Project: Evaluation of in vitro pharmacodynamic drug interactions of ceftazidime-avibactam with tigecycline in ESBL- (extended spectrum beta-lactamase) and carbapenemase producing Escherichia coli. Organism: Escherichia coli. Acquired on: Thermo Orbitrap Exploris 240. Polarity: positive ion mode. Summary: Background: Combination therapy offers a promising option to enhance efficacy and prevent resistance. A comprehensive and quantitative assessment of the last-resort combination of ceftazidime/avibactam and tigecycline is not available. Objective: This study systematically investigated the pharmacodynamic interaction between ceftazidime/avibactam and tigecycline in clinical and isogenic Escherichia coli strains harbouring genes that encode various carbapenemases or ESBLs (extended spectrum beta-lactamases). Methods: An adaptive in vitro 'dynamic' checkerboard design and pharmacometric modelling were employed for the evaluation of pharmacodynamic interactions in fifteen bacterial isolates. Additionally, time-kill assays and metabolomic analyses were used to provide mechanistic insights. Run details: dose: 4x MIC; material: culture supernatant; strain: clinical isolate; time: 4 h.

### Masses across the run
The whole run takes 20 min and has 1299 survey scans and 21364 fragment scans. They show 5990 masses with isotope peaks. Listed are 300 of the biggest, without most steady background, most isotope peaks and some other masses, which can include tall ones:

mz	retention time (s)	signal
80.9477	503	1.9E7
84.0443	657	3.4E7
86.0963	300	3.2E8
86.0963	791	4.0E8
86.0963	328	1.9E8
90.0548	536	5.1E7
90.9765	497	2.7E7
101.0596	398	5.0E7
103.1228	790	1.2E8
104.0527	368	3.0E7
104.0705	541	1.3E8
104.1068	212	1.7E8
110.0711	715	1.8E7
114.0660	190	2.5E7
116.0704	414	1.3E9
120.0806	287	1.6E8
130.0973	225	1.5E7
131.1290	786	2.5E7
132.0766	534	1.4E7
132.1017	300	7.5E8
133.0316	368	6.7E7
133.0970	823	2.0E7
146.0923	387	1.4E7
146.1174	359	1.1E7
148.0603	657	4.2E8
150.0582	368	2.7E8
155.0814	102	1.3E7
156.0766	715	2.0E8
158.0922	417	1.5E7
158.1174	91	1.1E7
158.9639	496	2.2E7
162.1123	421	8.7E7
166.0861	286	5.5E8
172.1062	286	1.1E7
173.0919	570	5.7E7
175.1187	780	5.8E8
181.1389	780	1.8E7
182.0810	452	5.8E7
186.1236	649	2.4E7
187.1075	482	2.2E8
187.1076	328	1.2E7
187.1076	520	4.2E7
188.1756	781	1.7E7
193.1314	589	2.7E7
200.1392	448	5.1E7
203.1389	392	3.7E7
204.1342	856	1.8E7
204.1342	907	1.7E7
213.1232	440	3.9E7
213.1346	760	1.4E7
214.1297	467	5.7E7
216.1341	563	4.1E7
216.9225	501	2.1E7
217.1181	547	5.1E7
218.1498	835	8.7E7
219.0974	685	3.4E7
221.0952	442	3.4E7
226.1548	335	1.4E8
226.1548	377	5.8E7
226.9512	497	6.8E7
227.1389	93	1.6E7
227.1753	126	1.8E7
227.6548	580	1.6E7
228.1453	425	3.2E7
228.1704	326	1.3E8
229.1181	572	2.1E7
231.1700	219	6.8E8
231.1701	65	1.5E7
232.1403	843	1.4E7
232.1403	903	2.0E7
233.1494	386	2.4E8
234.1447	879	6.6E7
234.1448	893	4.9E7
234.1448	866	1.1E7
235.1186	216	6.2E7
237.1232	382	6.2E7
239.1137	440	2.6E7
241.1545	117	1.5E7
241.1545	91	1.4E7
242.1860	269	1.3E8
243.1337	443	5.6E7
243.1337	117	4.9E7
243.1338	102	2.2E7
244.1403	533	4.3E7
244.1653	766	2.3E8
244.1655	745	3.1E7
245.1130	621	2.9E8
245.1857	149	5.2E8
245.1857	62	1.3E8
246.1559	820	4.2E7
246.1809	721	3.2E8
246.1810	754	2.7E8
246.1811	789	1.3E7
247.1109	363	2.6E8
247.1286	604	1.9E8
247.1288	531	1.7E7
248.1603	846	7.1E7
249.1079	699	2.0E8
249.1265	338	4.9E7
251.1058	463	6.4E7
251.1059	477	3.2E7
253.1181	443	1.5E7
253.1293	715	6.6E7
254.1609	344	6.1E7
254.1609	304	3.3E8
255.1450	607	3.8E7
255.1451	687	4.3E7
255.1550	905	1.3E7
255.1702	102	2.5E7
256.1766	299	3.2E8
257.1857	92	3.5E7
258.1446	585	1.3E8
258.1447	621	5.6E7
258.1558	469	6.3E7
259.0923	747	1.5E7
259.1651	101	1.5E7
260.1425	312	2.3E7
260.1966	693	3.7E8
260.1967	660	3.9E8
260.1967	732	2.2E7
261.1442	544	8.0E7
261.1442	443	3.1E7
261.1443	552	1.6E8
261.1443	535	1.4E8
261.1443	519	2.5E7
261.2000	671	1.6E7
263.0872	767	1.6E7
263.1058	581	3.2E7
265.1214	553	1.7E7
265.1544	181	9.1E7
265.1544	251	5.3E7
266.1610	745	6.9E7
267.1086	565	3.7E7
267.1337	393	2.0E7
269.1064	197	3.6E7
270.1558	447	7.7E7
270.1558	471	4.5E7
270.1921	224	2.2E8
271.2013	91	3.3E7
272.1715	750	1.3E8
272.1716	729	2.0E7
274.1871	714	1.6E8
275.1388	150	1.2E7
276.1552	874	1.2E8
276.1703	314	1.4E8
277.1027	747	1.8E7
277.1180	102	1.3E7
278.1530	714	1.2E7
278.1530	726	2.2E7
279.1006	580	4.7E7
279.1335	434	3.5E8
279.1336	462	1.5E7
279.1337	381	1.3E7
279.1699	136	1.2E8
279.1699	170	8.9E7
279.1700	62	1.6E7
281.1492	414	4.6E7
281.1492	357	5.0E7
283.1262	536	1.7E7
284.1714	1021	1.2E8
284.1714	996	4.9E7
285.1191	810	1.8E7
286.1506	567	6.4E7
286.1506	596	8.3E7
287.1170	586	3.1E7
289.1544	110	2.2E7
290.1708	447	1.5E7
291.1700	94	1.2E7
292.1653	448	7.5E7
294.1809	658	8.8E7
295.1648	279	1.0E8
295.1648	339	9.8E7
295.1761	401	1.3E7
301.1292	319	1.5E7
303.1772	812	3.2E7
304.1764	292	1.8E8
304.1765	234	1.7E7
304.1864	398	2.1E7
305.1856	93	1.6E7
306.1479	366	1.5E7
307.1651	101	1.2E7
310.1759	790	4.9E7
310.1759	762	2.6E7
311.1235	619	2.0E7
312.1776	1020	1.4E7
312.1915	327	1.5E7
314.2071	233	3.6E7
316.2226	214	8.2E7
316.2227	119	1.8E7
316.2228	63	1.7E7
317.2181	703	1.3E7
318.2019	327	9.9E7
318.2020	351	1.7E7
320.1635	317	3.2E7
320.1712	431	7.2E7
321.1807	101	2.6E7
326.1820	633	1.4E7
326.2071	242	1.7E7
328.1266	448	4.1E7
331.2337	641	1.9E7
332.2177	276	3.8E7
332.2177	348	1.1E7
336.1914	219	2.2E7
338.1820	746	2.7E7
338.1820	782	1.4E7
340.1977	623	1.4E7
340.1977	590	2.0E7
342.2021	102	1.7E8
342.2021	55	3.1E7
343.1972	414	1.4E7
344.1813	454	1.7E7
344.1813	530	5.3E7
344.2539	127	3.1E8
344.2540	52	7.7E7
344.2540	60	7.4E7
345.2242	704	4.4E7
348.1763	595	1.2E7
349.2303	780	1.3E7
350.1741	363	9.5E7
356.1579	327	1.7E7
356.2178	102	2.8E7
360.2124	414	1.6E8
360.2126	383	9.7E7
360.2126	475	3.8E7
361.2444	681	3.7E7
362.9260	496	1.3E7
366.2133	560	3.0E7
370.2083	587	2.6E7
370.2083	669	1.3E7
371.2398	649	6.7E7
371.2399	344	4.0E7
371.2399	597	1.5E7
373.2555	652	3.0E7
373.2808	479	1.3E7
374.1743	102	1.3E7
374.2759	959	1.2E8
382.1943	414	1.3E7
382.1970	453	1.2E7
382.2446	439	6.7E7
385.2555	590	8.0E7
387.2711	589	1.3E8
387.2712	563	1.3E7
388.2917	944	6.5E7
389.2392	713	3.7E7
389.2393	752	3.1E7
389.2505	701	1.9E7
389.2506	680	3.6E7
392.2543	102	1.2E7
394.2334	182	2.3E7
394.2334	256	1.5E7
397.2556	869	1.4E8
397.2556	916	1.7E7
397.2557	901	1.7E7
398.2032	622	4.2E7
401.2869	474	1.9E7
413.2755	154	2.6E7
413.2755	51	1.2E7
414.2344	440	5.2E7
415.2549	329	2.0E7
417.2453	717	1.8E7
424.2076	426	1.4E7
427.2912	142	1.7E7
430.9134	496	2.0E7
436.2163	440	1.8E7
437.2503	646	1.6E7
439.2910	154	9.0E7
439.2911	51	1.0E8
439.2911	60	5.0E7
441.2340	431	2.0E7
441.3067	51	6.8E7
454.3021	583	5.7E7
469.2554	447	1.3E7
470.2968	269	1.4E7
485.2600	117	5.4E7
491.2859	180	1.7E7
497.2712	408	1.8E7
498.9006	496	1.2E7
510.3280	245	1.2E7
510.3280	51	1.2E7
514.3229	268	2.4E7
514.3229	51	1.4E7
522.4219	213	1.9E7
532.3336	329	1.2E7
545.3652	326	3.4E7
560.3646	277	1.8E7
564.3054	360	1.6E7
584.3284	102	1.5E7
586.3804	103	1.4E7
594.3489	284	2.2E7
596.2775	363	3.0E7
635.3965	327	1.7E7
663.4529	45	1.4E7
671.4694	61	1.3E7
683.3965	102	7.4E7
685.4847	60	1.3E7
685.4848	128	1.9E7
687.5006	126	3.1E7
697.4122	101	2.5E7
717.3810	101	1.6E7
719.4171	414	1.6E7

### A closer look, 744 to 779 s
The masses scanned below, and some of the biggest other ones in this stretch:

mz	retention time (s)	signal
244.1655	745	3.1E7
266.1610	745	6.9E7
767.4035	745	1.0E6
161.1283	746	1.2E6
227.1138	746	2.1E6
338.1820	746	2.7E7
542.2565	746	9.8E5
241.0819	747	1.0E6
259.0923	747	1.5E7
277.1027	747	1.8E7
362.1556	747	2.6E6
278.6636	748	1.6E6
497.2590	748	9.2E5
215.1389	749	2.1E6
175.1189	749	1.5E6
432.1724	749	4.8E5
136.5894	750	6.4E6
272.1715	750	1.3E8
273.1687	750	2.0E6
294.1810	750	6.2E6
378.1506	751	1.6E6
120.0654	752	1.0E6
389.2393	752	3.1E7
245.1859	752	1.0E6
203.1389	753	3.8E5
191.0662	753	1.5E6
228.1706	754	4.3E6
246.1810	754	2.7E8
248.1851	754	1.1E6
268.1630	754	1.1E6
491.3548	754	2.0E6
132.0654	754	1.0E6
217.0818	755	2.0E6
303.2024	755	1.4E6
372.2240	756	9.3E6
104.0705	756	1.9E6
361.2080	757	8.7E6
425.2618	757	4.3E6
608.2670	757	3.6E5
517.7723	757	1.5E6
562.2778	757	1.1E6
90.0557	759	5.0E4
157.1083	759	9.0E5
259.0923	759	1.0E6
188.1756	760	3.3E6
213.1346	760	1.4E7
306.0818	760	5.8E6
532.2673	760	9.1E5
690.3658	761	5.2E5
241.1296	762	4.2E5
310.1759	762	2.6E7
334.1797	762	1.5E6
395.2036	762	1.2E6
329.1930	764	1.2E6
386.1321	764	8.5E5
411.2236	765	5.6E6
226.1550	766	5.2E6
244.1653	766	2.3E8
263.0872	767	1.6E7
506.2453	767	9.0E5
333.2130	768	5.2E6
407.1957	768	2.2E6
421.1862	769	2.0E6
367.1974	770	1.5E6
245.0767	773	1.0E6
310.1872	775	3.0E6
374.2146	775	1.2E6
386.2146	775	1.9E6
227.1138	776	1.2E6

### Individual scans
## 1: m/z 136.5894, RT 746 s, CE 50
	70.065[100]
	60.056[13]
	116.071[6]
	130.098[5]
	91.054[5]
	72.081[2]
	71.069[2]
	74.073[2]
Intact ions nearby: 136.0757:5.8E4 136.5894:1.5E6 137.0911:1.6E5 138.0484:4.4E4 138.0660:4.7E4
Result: Not annotated.

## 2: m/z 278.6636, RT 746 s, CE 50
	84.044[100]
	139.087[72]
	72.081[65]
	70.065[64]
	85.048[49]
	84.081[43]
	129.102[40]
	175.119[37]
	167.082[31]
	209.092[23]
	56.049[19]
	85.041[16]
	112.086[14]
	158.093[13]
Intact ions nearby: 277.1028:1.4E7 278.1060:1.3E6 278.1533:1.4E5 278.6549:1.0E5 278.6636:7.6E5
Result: By mass alone: 72.081 C4H10N+, 70.065 C4H8N+, 56.049 C3H6N+.

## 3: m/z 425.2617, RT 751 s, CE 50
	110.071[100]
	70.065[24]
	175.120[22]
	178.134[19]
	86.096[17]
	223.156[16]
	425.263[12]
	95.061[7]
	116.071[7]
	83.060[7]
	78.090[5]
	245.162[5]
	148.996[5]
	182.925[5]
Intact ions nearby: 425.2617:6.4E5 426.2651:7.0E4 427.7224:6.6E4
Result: [M+H]+ of C18H32N8O4; a weak lead is CC(C)CC(NC(=O)C(N)Cc1cnc[nH]1)C(=O)NC(CCCN=C(N)N)C(=O)O or something close to it. (p = 0.52). Class: Polypeptides.
Structure candidates for C18H32N8O4 [M+H]+, most likely first:
0.16 CC(C)CC(NC(=O)C(N)Cc1cnc[nH]1)C(=O)NC(CCCN=C(N)N)C(=O)O
0.11 histidylisoleucylarginine, CCC(C)C(NC(=O)C(N)Cc1cnc[nH]1)C(=O)NC(CCCN=C(N)N)C(=O)O
0.73 not listed
Peaks:
425.263 C18H33N8O4+ precursor
245.162 C10H21N4O3+ (C8H12N4O lost)
223.156 C13H21NO2+•
178.134 C10H16N3+
175.120 C6H15N4O2+
116.071 C5H10NO2+
110.071 C5H8N3+
95.061 C5H7N2+
86.096 C5H12N+
83.060 C4H7N2+
70.065 C4H8N+

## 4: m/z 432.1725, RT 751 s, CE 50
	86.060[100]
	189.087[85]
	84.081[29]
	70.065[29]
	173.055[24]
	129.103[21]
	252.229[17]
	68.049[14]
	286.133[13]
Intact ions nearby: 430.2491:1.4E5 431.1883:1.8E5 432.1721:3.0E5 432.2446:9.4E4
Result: Likely formula C16H25N5O9 ([M+H]+, ion C16H26N5O9+). (p = 0.96).
Peaks:
189.087 C7H13N2O4+
173.055 C6H9N2O4+
129.103 C6H13N2O+
86.060 C4H8NO+
84.081 C5H10N+
70.065 C4H8N+
68.049 C4H6N+

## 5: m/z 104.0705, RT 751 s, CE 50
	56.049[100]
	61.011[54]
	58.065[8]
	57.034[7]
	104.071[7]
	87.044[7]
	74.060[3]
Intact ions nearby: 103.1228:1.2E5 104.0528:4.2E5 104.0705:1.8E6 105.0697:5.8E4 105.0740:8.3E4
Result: Likely formula C4H9NO2 ([M+H]+, ion C4H10NO2+). (p = 0.86).
Structure candidates for C4H9NO2 [M+H]+, most likely first:
0.11 (3-aminooxetan-3-yl)methanol, NC1(CO)COC1
0.89 not listed
Peaks:
104.071 C4H10NO2+ precursor
87.044 C4H7O2+ (NH3 lost)
58.065 C3H8N+ (CH2O2 lost)
57.034 C3H5O+ (CH5NO lost)
56.049 C3H6N+ (CH4O2 lost)

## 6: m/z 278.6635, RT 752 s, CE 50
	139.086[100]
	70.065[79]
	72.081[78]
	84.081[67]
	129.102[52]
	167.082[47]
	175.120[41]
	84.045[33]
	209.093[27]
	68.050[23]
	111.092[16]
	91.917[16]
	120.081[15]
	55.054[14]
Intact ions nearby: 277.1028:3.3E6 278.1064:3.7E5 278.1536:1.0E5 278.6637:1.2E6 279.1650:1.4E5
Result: By mass alone: 72.081 C4H10N+, 70.065 C4H8N+, 68.050 C4H6N+, 55.054 C4H7+.

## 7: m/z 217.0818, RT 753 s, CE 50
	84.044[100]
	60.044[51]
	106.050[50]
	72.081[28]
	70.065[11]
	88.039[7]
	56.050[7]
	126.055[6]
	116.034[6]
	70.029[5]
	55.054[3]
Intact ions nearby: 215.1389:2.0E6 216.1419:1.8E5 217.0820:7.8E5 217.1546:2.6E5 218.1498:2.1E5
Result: [M+H]+ of C8H12N2O5; a weak lead is O=C1CCC(C(=O)NC(CO)C(=O)O)N1 or something close to it. (p = 0.51). Class: Carboxylic acids and derivatives.
Structure candidates, most likely first:
0.46 O=C1CCC(C(=O)NC(CO)C(=O)O)N1 as [M+H]+
0.09 H-glu-ser-oh, NC(CCC(=O)O)C(=O)NC(CO)C(=O)O as [M+H-H2O]+
0.45 not listed
Peaks:
126.055 C6H8NO2+ (C2H5NO3 lost)
116.034 C4H6NO3+ (C4H7NO2 lost)
106.050 C3H8NO3+ (C5H5NO2 lost)
88.039 C3H6NO2+ (C5H7NO3 lost)
84.044 C4H6NO+ (C4H7NO4 lost)
72.081 C4H10N+ (C4H3NO5 lost)
70.065 C4H8N+ (C4H5NO5 lost)
70.029 C3H4NO+ (C5H9NO4 lost)
60.044 C2H6NO+ (C6H7NO4 lost)
56.050 C3H6N+ (C5H7NO5 lost)

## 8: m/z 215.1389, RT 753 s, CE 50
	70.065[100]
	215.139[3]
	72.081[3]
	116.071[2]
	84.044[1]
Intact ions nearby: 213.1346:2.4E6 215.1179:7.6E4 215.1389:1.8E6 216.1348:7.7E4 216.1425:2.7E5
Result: Likely H-Pro-Val-OH, CC(C)C(NC(=O)C1CCCN1)C(=O)O or a close isomer (C10H18N2O3, [M+H]+). (p = 0.78). Class: Carboxylic acids and derivatives.
Peaks:
215.139 C10H19N2O3+ precursor
70.065 C4H8N+ (C6H11NO3 lost)

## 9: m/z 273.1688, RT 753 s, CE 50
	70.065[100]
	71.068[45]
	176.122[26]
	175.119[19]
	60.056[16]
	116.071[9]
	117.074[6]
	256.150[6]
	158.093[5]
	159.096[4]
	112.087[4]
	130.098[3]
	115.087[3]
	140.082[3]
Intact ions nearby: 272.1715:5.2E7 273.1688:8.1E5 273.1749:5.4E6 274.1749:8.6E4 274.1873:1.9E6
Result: By mass alone: 70.065 C4H8N+. The spectrum may be mixed.

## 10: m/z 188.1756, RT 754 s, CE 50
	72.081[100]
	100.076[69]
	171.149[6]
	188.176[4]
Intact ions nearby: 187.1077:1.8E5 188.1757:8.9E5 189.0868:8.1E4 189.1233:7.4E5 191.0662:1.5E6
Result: Likely N1-Acetylspermidine, CC(=O)NCCCNCCCCN (C9H21N3O, [M+H]+). (p = 0.71). Class: Carboximidic acids and derivatives.
Structure candidates for C9H21N3O [M+H]+, most likely first:
0.71 N1-Acetylspermidine, CC(=O)NCCCNCCCCN
0.29 not listed
Peaks:
188.176 C9H22N3O+ precursor
171.149 C9H19N2O+ (NH3 lost)
100.076 C5H10NO+ (*CCCNC(C)=O)
72.081 C4H10N+ (*CCCCN)

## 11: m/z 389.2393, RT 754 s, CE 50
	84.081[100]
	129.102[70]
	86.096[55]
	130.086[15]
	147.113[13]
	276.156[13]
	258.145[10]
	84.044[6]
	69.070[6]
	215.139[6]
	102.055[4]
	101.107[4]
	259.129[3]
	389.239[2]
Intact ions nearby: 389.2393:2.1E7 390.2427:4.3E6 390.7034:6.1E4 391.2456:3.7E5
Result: [M+H]+ of C17H32N4O6; a weak lead is Lys-Ile-Glu, CCC(C)C(NC(=O)C(N)CCCCN)C(=O)NC(CCC(=O)O)C(=O)O or something close to it. (p = 0.50). Class: Polypeptides.
Structure candidates for C17H32N4O6 [M+H]+, most likely first:
0.30 Lys-Ile-Glu, CCC(C)C(NC(=O)C(N)CCCCN)C(=O)NC(CCC(=O)O)C(=O)O
0.11 Lys-Leu-Glu, CC(C)CC(NC(=O)C(N)CCCCN)C(=O)NC(CCC(=O)O)C(=O)O
0.59 not listed
Peaks:
389.239 C17H33N4O6+ precursor
276.156 C11H22N3O5+ (C6H11NO lost)
258.145 C11H20N3O4+ (C6H13NO2 lost)
215.139 C10H19N2O3+ (C7H14N2O3 lost)
147.113 C6H15N2O2+
130.086 C6H12NO2+
129.102 C6H13N2O+
102.055 C4H8NO2+
86.096 C5H12N+
84.081 C5H10N+
84.044 C4H6NO+
69.070 C5H9+

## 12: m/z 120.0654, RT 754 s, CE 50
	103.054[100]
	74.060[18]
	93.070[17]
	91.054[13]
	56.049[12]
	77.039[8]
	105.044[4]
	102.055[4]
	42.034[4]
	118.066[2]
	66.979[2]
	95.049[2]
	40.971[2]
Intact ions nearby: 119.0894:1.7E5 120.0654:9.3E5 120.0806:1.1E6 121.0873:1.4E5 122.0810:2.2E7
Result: The ion is C4H10NO3+. The spectrum may be mixed.

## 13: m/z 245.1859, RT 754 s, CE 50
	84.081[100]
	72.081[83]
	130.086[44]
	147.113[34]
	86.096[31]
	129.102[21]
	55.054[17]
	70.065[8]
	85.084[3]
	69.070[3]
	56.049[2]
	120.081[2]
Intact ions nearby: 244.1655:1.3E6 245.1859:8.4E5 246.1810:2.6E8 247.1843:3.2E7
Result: By mass alone: 147.113 C6H15N2O2+, 130.086 C6H12NO2+, 129.102 C6H13N2O+, 86.096 C5H12N+, 84.081 C5H10N+, 72.081 C4H10N+, 70.065 C4H8N+, 55.054 C4H7+. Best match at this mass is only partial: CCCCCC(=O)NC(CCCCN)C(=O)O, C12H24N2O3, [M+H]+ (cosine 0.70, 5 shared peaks).

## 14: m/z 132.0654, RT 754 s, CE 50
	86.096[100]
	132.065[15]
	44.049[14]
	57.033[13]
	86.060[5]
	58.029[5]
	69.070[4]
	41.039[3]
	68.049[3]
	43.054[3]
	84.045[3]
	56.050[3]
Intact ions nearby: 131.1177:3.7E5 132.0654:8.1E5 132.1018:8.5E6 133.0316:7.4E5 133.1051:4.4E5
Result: The ion is C5H10NO3+. Some main peaks are unassigned, so the spectrum may be mixed. The spectrum may be mixed.

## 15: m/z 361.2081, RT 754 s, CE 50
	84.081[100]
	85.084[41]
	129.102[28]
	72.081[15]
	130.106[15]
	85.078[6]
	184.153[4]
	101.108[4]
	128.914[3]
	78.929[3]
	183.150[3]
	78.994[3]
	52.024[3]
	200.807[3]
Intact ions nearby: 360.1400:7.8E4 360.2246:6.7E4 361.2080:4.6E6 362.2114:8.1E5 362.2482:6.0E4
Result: Likely formula C15H28N4O6 ([M+H]+, ion C15H29N4O6+). A better scan would help confirm this. (p = 0.93).
Structure candidates for C15H28N4O6 [M+H]+, most likely first:
0.44 Lys-Val-Asp, CC(C)C(NC(=O)C(N)CCCCN)C(=O)NC(CC(=O)O)C(=O)O
0.56 not listed
Peaks:
129.102 C6H13N2O+
84.081 C5H10N+
72.081 C4H10N+

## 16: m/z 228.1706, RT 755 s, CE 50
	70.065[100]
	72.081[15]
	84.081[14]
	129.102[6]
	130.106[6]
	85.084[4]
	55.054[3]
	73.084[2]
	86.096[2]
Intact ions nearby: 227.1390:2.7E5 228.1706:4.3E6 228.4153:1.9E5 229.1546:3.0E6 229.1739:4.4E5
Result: Likely formula C11H21N3O2 ([M+H]+, ion C11H22N3O2+). (p = 0.83). Class: Carboxylic acids and derivatives.
Peaks:
129.102 C6H13N2O+ (C5H9NO lost)
84.081 C5H10N+ (C6H12N2O2 lost)
72.081 C4H10N+ (C7H12N2O2 lost)
70.065 C4H8N+ (C7H14N2O2 lost)

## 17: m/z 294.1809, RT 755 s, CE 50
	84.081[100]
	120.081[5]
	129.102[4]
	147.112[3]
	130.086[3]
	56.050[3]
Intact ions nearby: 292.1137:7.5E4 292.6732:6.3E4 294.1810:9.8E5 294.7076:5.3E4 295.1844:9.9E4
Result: [M+H]+ of C15H23N3O3; a weak lead is Lysylphenylalanine, NCCCCC(N)C(=O)NC(Cc1ccccc1)C(=O)O or something close to it. (p = 0.53). Class: Carboxylic acids and derivatives.
Structure candidates for C15H23N3O3 [M+H]+, most likely first:
0.35 Lysylphenylalanine, NCCCCC(N)C(=O)NC(Cc1ccccc1)C(=O)O
0.06 phenylalanyllysine, NCCCCC(NC(=O)C(N)Cc1ccccc1)C(=O)O
0.59 not listed
Peaks:
120.081 C8H10N+ (C7H14N2O3 lost)
84.081 C5H10N+

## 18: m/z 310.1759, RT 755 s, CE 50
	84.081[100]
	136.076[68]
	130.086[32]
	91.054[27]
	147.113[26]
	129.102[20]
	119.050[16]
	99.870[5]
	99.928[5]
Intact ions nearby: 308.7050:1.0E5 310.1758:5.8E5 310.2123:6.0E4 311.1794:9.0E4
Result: Likely tyrosyllysine, NCCCCC(NC(=O)C(N)Cc1ccc(O)cc1)C(=O)O or a close isomer (C15H23N3O4, [M+H]+). (p = 0.73). Class: Carboxylic acids and derivatives.
Peaks:
147.113 C6H15N2O2+ (C9H9NO2 lost)
136.076 C8H10NO+ (C7H14N2O3 lost)
130.086 C6H12NO2+ (C9H12N2O2 lost)
129.102 C6H13N2O+ (C9H11NO3 lost)
119.050 C8H7O+ (C7H17N3O3 lost)
91.054 C7H7+
84.081 C5H10N+

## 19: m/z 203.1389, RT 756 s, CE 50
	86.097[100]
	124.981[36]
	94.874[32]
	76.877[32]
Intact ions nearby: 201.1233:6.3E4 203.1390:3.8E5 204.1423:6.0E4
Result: The ion is C9H19N2O3+. Some main peaks are unassigned, so the spectrum may be mixed.

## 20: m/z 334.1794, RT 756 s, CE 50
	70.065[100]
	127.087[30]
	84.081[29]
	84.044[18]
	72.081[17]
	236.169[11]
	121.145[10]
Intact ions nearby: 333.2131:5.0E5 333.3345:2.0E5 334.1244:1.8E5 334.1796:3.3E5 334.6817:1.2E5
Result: By mass alone: 127.087 C6H11N2O+, 84.081 C5H10N+, 84.044 C4H6NO+, 72.081 C4H10N+, 70.065 C4H8N+. Ranked ion formulas (unconfirmed): C14H28N3O4S+ 0.16.

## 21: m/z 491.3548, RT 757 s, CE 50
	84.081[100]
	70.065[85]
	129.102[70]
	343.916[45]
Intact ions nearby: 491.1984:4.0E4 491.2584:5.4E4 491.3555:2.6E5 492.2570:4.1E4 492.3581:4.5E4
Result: Likely formula C11H23N3O3 ([2M+H]+, ion C22H47N6O6+). This ion alone may not settle the call. (p = 0.79).
Peaks:
129.102 C6H13N2O+
84.081 C5H10N+
70.065 C4H8N+

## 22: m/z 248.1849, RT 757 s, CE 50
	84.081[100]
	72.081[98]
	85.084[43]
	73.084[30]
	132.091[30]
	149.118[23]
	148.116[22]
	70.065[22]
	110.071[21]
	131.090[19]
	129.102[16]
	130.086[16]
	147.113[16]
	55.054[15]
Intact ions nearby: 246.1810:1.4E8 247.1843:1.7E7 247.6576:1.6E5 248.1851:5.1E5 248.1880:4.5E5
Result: By mass alone: 130.086 C6H12NO2+, 110.071 C5H8N3+, 84.081 C5H10N+, 72.081 C4H10N+, 70.065 C4H8N+, 55.054 C4H7+.

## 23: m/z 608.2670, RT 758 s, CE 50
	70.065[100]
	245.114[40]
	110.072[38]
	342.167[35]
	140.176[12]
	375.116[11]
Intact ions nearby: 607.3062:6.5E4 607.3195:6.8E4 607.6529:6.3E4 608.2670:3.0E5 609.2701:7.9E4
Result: By mass alone: 110.072 C5H8N3+, 70.065 C4H8N+.

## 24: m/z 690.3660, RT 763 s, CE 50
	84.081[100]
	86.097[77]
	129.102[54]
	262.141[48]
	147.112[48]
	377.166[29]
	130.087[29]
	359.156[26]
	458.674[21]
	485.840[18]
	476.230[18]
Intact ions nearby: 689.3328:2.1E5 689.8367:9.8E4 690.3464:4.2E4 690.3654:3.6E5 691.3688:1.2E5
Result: Likely formula C29H51N7O12 ([M+H]+, ion C29H52N7O12+). (p = 0.96).
Peaks:
476.230 C14H34N7O11+
359.156 C14H23N4O7+
262.141 C11H16N7O+
147.112 C6H15N2O2+
130.087 C6H12NO2+
129.102 C6H13N2O+
86.097 C5H12N+
84.081 C5H10N+

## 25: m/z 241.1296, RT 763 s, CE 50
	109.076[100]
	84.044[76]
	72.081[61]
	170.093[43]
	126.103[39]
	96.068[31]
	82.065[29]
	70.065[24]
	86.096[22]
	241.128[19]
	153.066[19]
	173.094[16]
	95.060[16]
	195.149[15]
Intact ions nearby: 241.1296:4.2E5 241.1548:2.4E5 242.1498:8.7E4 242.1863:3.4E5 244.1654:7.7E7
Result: Likely formula C10H16N4O3 ([M+H]+, ion C10H17N4O3+). (p = 0.99).
Peaks:
241.128 C10H17N4O3+ precursor
170.093 C7H12N3O2+ (C3H5NO lost)
153.066 C7H9N2O2+ (C3H8N2O lost)
126.103 C6H12N3+ (C4H5NO3 lost)
109.076 C6H9N2+ (C4H8N2O3 lost)
95.060 C5H7N2+ (C5H10N2O3 lost)
86.096 C5H12N+ (C5H5N3O3 lost)
84.044 C4H6NO+ (C6H11N3O2 lost)
82.065 C5H8N+ (C5H9N3O3 lost)
72.081 C4H10N+ (C6H7N3O3 lost)
70.065 C4H8N+ (C6H9N3O3 lost)

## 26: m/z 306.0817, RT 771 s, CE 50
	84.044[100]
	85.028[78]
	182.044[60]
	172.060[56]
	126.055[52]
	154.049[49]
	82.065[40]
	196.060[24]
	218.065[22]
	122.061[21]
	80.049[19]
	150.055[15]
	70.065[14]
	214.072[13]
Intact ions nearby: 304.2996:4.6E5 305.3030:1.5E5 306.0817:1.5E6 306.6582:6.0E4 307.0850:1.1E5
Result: Likely formula C11H15NO9 ([M+H]+, ion C11H16NO9+). (p = 0.98). Class: Carboxylic acids and derivatives.
Peaks:
218.065 C8H12NO6+ (C3H4O3 lost)
214.072 C9H12NO5+ (C2H4O4 lost)
196.060 C9H10NO4+ (C2H6O5 lost)
182.044 C8H8NO4+ (C3H8O5 lost)
172.060 C7H10NO4+ (C4H6O5 lost)
154.049 C7H8NO3+ (C4H8O6 lost)
150.055 C8H8NO2+ (C3H8O7 lost)
126.055 C6H8NO2+ (C5H8O7 lost)
122.061 C7H8NO+ (C4H8O8 lost)
85.028 C4H5O2+
84.044 C4H6NO+
82.065 C5H8N+
80.049 C5H6N+
70.065 C4H8N+

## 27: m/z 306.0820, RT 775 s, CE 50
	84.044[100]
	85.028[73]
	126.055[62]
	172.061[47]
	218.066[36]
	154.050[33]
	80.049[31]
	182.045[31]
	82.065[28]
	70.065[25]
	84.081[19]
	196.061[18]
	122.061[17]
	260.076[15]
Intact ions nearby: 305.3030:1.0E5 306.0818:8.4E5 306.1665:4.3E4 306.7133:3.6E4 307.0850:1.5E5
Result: Likely formula C11H15NO9 ([M+H]+, ion C11H16NO9+). (p = 0.97). Class: Carboxylic acids and derivatives.
Peaks:
260.076 C10H14NO7+ (CH2O2 lost)
218.066 C8H12NO6+ (C3H4O3 lost)
196.061 C9H10NO4+ (C2H6O5 lost)
182.045 C8H8NO4+ (C3H8O5 lost)
172.061 C7H10NO4+ (C4H6O5 lost)
154.050 C7H8NO3+ (C4H8O6 lost)
126.055 C6H8NO2+ (C5H8O7 lost)
122.061 C7H8NO+ (C4H8O8 lost)
85.028 C4H5O2+
84.081 C5H10N+
84.044 C4H6NO+
82.065 C5H8N+
80.049 C5H6N+
70.065 C4H8N+

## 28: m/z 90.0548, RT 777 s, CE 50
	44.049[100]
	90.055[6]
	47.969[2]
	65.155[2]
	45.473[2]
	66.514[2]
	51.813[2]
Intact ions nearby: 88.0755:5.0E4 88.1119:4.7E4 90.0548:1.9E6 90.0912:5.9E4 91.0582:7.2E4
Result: Likely formula C3H7NO2 ([M+H]+, ion C3H8NO2+). A better scan would help confirm this. (p = 0.78).
Structure candidates for C3H7NO2 [M+H]+, most likely first:
0.31 Alanine, CC(N)C(=O)O
0.69 not listed
Peaks:
90.055 C3H8NO2+ precursor
44.049 C2H6N+ (CH2O2 lost)

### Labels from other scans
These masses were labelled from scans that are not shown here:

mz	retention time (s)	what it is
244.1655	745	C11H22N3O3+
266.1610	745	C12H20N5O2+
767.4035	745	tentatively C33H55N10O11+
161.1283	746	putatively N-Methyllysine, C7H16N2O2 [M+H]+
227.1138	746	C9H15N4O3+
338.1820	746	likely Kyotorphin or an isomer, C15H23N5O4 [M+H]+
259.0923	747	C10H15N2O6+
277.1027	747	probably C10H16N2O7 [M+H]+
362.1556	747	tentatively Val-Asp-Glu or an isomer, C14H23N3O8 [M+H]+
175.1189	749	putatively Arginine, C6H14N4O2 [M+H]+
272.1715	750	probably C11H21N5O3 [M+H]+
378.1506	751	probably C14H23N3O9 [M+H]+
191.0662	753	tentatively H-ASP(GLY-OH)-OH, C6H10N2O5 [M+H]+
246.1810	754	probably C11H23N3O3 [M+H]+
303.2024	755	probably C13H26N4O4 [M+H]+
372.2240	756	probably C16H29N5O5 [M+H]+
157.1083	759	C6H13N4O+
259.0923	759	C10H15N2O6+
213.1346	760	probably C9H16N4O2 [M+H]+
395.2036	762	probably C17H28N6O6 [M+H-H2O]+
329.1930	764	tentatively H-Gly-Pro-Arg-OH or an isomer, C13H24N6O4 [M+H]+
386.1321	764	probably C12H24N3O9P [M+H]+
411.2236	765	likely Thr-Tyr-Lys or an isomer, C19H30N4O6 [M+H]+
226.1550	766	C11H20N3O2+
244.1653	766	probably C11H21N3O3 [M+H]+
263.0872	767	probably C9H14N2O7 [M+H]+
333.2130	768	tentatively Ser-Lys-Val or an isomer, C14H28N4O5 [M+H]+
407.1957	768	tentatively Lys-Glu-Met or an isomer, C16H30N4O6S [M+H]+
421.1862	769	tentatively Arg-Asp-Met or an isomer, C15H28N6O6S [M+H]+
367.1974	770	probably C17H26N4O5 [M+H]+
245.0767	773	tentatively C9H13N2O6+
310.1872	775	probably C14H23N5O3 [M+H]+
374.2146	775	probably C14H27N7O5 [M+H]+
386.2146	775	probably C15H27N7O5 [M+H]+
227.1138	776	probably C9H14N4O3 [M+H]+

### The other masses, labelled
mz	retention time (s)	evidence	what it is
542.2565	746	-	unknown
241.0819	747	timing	probably [M+H-2H2O]+ of the molecule that gives 277.1027 (C10H16N2O7)
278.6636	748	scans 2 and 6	unknown
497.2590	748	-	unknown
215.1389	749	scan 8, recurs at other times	likely H-Pro-Val-OH or an isomer, C10H18N2O3 [M+H]+ (perhaps background, or a peak's tail)
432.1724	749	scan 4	probably C16H25N5O9 [M+H]+
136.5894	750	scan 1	unknown
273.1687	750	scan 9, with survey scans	probably an isotope peak of 272.1715
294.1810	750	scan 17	tentatively Lysylphenylalanine or an isomer, C15H23N3O3 [M+H]+
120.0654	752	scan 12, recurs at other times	probably C4H10NO3+ (the spectrum may be mixed) (perhaps background, or a peak's tail)
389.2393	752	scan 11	tentatively Lys-Ile-Glu or an isomer, C17H32N4O6 [M+H]+
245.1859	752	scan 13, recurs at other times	unknown (perhaps background, or a peak's tail)
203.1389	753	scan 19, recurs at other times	probably C9H19N2O3+ (the spectrum may be mixed) (perhaps background, or a peak's tail)
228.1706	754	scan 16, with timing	probably [M+H-H2O]+ of the molecule that gives 246.1810 (C11H23N3O3)
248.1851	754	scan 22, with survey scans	probably an isotope peak of 246.1810
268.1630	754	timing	probably [M+Na]+ of the molecule that gives 246.1810 (C11H23N3O3)
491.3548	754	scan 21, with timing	probably [2M+H]+ of the molecule that gives 246.1810 (C11H23N3O3)
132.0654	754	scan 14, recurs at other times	probably C5H10NO3+ (the spectrum may be mixed) (perhaps background, or a peak's tail)
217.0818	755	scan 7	tentatively O=C1CCC(C(=O)NC(CO)C(=O)O)N1 or an isomer, C8H12N2O5 [M+H]+
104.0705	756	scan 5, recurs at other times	probably C4H9NO2 [M+H]+ (perhaps background, or a peak's tail)
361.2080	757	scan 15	probably C15H28N4O6 [M+H]+
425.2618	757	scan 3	tentatively CC(C)CC(NC(=O)C(N)Cc1cnc[nH]1)C(=O)NC(CCCN=C(N)N)C(=O)O or an isomer, C18H32N8O4 [M+H]+
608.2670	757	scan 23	unknown
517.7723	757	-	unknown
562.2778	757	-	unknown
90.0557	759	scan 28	probably C3H7NO2 [M+H]+
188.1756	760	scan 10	likely N1-Acetylspermidine, C9H21N3O [M+H]+
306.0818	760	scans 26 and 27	probably C11H15NO9 [M+H]+
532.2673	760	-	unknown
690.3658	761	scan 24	probably C29H51N7O12 [M+H]+
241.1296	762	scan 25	probably C10H16N4O3 [M+H]+
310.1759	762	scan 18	likely tyrosyllysine or an isomer, C15H23N3O4 [M+H]+
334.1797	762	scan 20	unknown
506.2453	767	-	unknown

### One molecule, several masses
- At 747 s, 2 masses probably come from one molecule, C10H16N2O7: 277.1027 [M+H]+ and 241.0819 [M+H-2H2O]+.
- At 754 s, 4 masses probably come from one molecule, C11H23N3O3: 246.1810 [M+H]+, 268.1630 [M+Na]+, 228.1706 [M+H-H2O]+ and 491.3548 [2M+H]+.